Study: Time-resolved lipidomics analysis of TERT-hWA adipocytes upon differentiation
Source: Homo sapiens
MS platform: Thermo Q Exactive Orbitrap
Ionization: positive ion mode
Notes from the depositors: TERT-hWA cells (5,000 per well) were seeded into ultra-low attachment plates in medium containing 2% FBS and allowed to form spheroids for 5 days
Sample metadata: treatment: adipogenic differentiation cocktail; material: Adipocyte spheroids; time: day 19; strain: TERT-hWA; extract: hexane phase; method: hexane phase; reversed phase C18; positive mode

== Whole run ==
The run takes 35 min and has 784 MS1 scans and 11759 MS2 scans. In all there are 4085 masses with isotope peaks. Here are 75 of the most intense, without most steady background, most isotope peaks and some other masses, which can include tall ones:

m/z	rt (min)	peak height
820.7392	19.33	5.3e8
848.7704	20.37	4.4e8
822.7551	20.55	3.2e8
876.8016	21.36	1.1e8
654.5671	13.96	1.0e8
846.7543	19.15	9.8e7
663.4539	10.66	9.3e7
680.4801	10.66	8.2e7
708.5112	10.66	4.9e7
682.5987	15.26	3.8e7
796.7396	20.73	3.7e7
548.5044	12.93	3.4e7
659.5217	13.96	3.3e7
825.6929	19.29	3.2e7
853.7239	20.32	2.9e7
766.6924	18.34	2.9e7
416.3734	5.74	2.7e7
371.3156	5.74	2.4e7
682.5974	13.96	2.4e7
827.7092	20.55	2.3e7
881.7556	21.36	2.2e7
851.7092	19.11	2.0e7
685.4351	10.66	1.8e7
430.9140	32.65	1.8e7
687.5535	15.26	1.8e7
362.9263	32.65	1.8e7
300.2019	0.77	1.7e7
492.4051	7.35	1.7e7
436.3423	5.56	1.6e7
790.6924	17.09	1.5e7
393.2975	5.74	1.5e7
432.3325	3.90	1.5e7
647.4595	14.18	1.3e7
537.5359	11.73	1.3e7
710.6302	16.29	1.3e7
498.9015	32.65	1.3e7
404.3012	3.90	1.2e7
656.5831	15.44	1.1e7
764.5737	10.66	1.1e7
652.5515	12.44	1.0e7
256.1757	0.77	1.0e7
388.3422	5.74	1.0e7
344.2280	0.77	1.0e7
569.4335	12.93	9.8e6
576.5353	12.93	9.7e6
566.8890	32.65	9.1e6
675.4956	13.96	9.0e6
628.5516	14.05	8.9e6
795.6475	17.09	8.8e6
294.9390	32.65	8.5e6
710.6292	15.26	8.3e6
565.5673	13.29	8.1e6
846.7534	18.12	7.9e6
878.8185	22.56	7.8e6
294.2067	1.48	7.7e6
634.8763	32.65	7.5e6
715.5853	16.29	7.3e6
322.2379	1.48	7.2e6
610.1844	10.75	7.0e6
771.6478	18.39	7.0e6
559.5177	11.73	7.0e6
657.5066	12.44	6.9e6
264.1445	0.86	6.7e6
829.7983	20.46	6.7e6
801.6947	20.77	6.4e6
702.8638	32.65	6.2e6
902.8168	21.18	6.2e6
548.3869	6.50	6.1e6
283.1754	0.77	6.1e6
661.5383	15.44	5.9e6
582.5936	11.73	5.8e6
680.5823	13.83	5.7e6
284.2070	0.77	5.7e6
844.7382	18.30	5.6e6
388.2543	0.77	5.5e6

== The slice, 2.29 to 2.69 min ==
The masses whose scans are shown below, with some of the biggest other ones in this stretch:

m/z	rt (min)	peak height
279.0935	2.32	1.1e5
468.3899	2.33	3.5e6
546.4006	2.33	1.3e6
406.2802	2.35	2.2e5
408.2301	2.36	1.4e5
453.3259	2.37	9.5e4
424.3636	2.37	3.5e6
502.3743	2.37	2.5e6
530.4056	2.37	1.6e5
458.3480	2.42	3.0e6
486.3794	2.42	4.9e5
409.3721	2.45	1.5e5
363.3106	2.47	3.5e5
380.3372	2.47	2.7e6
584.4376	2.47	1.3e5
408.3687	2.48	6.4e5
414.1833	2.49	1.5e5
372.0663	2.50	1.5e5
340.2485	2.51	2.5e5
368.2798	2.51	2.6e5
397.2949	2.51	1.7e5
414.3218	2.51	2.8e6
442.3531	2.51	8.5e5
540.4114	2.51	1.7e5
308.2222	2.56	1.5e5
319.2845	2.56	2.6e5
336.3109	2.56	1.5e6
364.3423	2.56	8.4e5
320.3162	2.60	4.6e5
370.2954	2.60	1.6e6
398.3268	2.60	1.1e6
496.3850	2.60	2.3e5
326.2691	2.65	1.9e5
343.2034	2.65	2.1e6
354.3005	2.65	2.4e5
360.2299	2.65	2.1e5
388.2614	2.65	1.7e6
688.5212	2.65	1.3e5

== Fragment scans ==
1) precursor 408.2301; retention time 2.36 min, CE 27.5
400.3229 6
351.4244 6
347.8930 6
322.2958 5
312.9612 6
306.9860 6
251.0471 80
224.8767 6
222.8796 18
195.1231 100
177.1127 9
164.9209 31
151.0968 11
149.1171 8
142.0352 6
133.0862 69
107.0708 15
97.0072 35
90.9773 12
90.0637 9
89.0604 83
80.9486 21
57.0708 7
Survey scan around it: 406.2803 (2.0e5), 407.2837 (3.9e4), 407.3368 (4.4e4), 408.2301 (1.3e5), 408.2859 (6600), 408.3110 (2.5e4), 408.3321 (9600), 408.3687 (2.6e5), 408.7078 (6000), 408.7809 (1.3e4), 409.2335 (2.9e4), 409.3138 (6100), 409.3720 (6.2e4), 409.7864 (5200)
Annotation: Low-mass fragments fit 133.0862 C6H13O3+, 107.0708 C4H11O3+, 89.0604 C4H9O2+. No confident formula. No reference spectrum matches. The spectrum may be mixed.

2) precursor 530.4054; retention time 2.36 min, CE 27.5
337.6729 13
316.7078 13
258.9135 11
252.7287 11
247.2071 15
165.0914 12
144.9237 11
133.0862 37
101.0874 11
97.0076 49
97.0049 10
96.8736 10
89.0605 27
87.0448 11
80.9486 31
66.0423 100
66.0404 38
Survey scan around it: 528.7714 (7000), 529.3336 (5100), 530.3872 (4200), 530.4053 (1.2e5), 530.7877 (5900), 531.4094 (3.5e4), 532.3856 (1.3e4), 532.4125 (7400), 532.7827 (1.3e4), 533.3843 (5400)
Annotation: Tentative composition C29H56NO7+. This spectrum alone may not be enough to confirm it. Much of the strong signal is not assigned to this ion.

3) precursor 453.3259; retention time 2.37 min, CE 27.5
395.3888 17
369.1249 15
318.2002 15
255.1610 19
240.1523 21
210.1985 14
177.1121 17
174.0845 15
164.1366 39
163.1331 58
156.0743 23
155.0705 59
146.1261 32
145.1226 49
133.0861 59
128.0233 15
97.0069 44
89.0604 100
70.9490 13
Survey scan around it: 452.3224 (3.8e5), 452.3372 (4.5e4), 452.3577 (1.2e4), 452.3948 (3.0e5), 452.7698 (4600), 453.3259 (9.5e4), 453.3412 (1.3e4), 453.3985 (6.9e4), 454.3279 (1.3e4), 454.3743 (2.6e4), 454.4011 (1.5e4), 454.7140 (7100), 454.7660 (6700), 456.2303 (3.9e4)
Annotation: [M+NH4]+ of C22H42O8; best candidate, uncertain: Bis[2-(2-butoxyethoxy)ethyl] hexandioate, CCCCOCCOCCOC(=O)CCCCC(=O)OCCOCCOCCCC. The selected precursor is its M+1 isotope peak. (p = 0.67)

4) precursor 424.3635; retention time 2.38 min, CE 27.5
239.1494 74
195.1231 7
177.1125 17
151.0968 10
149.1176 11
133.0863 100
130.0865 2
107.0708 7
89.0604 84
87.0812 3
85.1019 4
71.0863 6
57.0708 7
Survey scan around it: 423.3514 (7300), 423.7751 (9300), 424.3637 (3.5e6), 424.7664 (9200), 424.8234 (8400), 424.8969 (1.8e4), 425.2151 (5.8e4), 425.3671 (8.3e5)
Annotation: Fragment formulas: 239.1494 C10H23O6+, 149.1176 C7H17O3+. Likely Laureth-5, CCCCCCCCCCCCOCCOCCOCCOCCOCCO or a close isomer (C22H46O6, [M+NH4]+). (p = 0.77). Likely class: Organooxygen compounds.
Candidates for C22H46O6 [M+NH4]+, with the chance of each:
- Laureth-5, CCCCCCCCCCCCOCCOCCOCCOCCOCCO (0.48)
- CCCCCCCCCCC(C)OCCOCCOCCOCCOCCO (0.17)
- CCCCCCCCCC(CC)OCCOCCOCCOCCOCCO (0.09)
- CCCCCCCC(CCCC)OCCOCCOCCOCCOCCO (0.04)
- something else (0.22)

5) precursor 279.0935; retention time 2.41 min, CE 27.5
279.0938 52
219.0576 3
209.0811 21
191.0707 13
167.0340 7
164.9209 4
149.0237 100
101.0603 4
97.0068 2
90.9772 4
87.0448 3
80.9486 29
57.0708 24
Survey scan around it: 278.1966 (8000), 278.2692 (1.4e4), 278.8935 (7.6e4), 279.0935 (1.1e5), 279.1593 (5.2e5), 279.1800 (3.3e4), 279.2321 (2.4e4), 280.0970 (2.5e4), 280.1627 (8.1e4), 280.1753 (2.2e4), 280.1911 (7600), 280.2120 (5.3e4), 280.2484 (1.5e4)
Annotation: Tentative composition C18H16OP+. Much of the strong signal is not assigned to this ion. The spectrum may be mixed.

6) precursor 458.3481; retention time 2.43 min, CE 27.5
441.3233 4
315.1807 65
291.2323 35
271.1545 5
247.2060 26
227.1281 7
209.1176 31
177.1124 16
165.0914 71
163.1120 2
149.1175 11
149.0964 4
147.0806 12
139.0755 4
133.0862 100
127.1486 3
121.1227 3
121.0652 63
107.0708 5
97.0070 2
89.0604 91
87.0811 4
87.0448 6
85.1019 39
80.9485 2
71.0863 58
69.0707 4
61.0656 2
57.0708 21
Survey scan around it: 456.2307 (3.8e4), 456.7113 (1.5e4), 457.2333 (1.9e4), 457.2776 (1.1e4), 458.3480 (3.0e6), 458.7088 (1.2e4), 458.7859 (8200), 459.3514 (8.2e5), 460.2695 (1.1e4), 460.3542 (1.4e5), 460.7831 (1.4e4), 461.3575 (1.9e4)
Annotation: Assigned product ions: 315.1807 C16H27O6+, 165.0914 C10H13O2+, 121.0652 C8H9O+, 71.0863 C5H11+. Ion C25H48NO6+, likely [M+NH4]+ of C25H44O6; structure open. (p = 0.98).
Candidates for C25H44O6 [M+NH4]+, with the chance of each:
- CCCCCCC(C)(C)c1ccc(OCCOCCOCCOCCOCCO)cc1 (0.28)
- CCCCCCCCCc1ccc(OCCOCCOCCOCCOCCO)cc1 (0.14)
- something else (0.58)

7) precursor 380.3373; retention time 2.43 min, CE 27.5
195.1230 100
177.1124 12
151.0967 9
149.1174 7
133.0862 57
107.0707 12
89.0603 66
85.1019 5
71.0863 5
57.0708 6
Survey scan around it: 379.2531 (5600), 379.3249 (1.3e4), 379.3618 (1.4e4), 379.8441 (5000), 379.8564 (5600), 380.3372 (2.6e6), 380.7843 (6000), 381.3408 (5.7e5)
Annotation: [M+NH4]+ of C20H42O5; a weak lead is 3,6,9,12-Tetraoxatetracosan-1-ol, CCCCCCCCCCCCOCCOCCOCCOCCO or something close to it. (p = 0.69) Likely class: Organooxygen compounds.

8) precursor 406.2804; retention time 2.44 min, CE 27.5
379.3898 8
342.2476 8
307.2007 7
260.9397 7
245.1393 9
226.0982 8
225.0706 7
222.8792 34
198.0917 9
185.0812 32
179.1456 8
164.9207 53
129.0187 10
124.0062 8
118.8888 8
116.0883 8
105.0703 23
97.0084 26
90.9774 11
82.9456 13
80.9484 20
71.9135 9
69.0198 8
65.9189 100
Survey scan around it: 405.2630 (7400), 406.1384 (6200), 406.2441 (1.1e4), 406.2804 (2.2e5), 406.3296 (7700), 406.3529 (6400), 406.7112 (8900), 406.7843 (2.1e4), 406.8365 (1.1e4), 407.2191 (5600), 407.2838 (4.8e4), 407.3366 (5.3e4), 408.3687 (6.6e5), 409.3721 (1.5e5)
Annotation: Tentative composition C20H40NO7+. This scan alone may not settle the call. Much of the strong signal is not assigned to this ion.

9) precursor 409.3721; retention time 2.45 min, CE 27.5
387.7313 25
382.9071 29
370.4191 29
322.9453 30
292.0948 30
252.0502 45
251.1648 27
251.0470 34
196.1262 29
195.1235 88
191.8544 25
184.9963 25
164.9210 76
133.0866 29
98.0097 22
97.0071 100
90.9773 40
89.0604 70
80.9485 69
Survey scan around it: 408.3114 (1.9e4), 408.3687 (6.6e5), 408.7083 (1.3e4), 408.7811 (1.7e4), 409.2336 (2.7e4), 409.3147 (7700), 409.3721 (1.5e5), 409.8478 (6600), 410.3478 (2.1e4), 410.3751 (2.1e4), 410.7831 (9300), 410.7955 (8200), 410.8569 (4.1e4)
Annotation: Low-mass fragments fit 133.0866 C6H13O3+, 89.0604 C4H9O2+. No confident formula. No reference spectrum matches.

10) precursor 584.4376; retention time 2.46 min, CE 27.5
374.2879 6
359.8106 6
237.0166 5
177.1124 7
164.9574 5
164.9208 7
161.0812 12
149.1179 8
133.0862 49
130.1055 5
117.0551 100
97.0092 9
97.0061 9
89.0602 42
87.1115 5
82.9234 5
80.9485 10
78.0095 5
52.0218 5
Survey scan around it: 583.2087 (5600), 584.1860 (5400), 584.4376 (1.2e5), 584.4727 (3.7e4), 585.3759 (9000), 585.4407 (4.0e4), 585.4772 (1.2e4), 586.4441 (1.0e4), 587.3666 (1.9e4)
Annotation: Assigned product ions: 133.0862 C6H13O3+, 117.0551 C5H9O3+. [M+NH4]+ of C29H58O10; a weak lead is CCCCCCCCCCCCOCCOCCOCCOCCOCCOCCOCCOCC(=O)OC or something close to it. (p = 0.65) Likely class: Carboxylic acids and derivatives.

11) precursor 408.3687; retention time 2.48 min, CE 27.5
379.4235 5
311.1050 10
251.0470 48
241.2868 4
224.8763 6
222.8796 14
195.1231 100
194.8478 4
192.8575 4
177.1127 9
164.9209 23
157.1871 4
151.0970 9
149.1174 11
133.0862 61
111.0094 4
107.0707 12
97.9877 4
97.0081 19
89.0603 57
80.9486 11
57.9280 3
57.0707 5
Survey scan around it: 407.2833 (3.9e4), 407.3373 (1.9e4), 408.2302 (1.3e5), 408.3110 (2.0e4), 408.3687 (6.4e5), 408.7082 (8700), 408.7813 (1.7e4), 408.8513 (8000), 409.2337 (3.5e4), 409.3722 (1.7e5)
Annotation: Fragments: 195.1231 C8H19O5+, 151.0970 C6H15O4+, 149.1174 C7H17O3+, 107.0707 C4H11O3+, 57.0707 C4H9+. Tentative composition C22H50NO5+. (p = 0.64).
Candidates for C22H46O5 [M+NH4]+, with the chance of each:
- 2-[2-[2-(2-tetradecoxyethoxy)ethoxy]ethoxy]ethanol, CCCCCCCCCCCCCCOCCOCCOCCOCCO (0.39)
- CCCCCCCCCCCCC(C)OCCOCCOCCOCCO (in silico) (0.03)
- something else (0.58)

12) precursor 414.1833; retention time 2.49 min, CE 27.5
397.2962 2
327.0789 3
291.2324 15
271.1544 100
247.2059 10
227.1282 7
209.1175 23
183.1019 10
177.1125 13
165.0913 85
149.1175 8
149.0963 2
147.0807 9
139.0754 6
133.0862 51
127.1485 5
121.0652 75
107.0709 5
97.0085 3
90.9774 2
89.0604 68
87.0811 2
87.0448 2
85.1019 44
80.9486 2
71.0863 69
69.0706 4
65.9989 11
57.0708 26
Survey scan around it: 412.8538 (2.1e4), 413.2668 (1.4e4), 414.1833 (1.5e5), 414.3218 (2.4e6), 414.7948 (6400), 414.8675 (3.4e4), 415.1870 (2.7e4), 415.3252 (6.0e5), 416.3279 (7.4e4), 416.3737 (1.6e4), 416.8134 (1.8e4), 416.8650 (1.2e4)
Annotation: Low-mass fragments fit 133.0862 C6H13O3+, 121.0652 C8H9O+, 89.0604 C4H9O2+, 85.1019 C6H13+, 71.0863 C5H11+. No confident formula. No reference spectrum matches. The spectrum may be mixed.

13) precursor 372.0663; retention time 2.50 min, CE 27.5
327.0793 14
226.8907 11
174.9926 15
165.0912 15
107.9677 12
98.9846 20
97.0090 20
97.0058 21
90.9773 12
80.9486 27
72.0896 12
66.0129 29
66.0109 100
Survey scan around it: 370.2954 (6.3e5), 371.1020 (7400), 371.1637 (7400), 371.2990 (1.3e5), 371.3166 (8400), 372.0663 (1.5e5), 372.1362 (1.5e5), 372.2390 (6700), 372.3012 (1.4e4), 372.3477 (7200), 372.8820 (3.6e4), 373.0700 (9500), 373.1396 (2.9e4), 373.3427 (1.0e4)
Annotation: Candidate ion formulas, none certain: C15H19NO6PS+ 0.14. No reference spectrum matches. The spectrum may be mixed.

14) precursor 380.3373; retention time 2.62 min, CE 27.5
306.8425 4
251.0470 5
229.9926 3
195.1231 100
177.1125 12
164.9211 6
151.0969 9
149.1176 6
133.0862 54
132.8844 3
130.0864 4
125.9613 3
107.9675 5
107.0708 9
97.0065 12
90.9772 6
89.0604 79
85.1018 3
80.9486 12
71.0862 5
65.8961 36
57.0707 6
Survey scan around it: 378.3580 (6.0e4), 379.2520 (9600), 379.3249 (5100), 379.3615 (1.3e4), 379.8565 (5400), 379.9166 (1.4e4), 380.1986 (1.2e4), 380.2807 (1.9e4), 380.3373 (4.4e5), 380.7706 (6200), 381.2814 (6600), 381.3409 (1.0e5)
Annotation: Peaks explained: 195.1231 C8H19O5+, 151.0969 C6H15O4+, 149.1176 C7H17O3+, 107.0708 C4H11O3+. [M+NH4]+ of C20H42O5; a weak lead is 3,6,9,12-Tetraoxatetracosan-1-ol, CCCCCCCCCCCCOCCOCCOCCOCCO or something close to it. (p = 0.59) Likely class: Organooxygen compounds.

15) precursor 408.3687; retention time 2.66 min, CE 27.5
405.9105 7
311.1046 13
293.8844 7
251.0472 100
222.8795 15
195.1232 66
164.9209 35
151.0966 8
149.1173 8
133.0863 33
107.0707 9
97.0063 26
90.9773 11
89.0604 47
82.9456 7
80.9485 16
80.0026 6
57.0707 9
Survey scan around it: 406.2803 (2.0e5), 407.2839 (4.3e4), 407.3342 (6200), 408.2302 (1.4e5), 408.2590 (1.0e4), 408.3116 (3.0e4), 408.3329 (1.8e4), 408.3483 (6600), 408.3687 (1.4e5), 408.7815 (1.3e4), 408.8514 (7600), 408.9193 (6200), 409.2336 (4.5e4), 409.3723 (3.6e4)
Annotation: Assigned product ions: 195.1232 C8H19O5+, 151.0966 C6H15O4+, 107.0707 C4H11O3+, 57.0707 C4H9+. Tentative composition C22H50NO5+. Much of the strong signal is not assigned to this ion. The spectrum may be mixed.

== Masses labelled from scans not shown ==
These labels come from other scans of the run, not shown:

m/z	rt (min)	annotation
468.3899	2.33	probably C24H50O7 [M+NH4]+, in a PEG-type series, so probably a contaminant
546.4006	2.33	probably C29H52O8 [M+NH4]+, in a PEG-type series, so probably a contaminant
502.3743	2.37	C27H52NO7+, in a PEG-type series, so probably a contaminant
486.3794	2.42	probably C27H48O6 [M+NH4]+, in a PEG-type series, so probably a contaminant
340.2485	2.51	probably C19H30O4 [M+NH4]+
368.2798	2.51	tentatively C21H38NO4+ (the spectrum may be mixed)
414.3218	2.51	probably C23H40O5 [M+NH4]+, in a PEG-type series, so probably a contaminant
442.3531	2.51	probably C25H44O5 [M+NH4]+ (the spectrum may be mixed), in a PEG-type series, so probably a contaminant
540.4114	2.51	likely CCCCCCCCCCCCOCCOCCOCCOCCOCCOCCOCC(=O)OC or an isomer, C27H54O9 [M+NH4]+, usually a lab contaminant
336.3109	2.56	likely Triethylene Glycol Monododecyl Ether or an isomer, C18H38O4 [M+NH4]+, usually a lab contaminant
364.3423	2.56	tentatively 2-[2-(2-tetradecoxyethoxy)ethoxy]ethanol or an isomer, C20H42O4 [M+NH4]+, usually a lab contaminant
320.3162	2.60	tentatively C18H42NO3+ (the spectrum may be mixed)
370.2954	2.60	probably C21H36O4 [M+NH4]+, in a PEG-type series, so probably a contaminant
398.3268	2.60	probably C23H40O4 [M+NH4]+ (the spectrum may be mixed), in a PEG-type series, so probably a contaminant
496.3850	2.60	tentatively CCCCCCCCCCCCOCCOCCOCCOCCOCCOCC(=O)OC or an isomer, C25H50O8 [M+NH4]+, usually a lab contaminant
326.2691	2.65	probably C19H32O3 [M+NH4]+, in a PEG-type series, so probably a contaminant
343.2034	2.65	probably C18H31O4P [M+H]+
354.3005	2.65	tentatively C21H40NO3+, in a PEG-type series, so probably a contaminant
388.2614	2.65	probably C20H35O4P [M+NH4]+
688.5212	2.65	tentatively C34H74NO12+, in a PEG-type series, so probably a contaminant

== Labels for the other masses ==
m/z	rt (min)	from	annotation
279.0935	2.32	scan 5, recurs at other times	tentatively C18H16OP+ (the spectrum may be mixed) (perhaps background, or a peak's tail)
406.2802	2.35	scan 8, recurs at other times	tentatively C20H40NO7+ (the spectrum may be mixed) (perhaps background, or a peak's tail)
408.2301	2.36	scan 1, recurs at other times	not assigned (perhaps background, or a peak's tail)
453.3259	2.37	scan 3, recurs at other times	perhaps an isotope peak of C22H46NO8+ (perhaps background, or a peak's tail)
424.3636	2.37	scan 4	likely Laureth-5 or an isomer, C22H46O6 [M+NH4]+, usually a lab contaminant
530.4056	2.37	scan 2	tentatively C29H56NO7+ (the spectrum may be mixed), in a PEG-type series, so probably a contaminant
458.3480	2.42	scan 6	probably C25H44O6 [M+NH4]+, in a PEG-type series, so probably a contaminant
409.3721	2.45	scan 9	not assigned
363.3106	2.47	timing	probably [M+H]+ of the molecule that gives 380.3372 (tentatively 3,6,9,12-Tetraoxatetracosan-1-ol or an isomer), usually a lab contaminant
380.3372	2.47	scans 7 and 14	tentatively 3,6,9,12-Tetraoxatetracosan-1-ol or an isomer, C20H42O5 [M+NH4]+, usually a lab contaminant
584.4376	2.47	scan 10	tentatively CCCCCCCCCCCCOCCOCCOCCOCCOCCOCCOCCOCC(=O)OC or an isomer, C29H58O10 [M+NH4]+, usually a lab contaminant
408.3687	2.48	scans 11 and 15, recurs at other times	tentatively C22H50NO5+ (perhaps background, or a peak's tail)
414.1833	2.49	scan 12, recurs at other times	not assigned (perhaps background, or a peak's tail)
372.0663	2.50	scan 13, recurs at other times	not assigned (perhaps background, or a peak's tail)
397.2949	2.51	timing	probably [M+H]+ of the molecule that gives 414.3218 (C23H40O5), in a PEG-type series, so probably a contaminant
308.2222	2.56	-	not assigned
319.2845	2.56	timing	probably [M+H]+ of the molecule that gives 336.3109 (likely Triethylene Glycol Monododecyl Ether or an isomer), usually a lab contaminant
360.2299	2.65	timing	probably [M+NH4]+ of the molecule that gives 343.2034 (C18H31O4P)

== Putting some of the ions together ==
- At 2.47 min, 2 masses probably come from one molecule, tentatively 3,6,9,12-Tetraoxatetracosan-1-ol or an isomer (C20H42O5), usually a lab contaminant: 380.3372 [M+NH4]+ and 363.3106 [M+H]+.
- At 2.51 min, 2 masses probably come from one molecule, C23H40O5, in a PEG-type series, so probably a contaminant: 414.3218 [M+NH4]+ and 397.2949 [M+H]+.
- At 2.56 min, 2 masses probably come from one molecule, likely Triethylene Glycol Monododecyl Ether or an isomer (C18H38O4), usually a lab contaminant: 336.3109 [M+NH4]+ and 319.2845 [M+H]+.
- At 2.65 min, 2 masses probably come from one molecule, C18H31O4P: 343.2034 [M+H]+ and 360.2299 [M+NH4]+.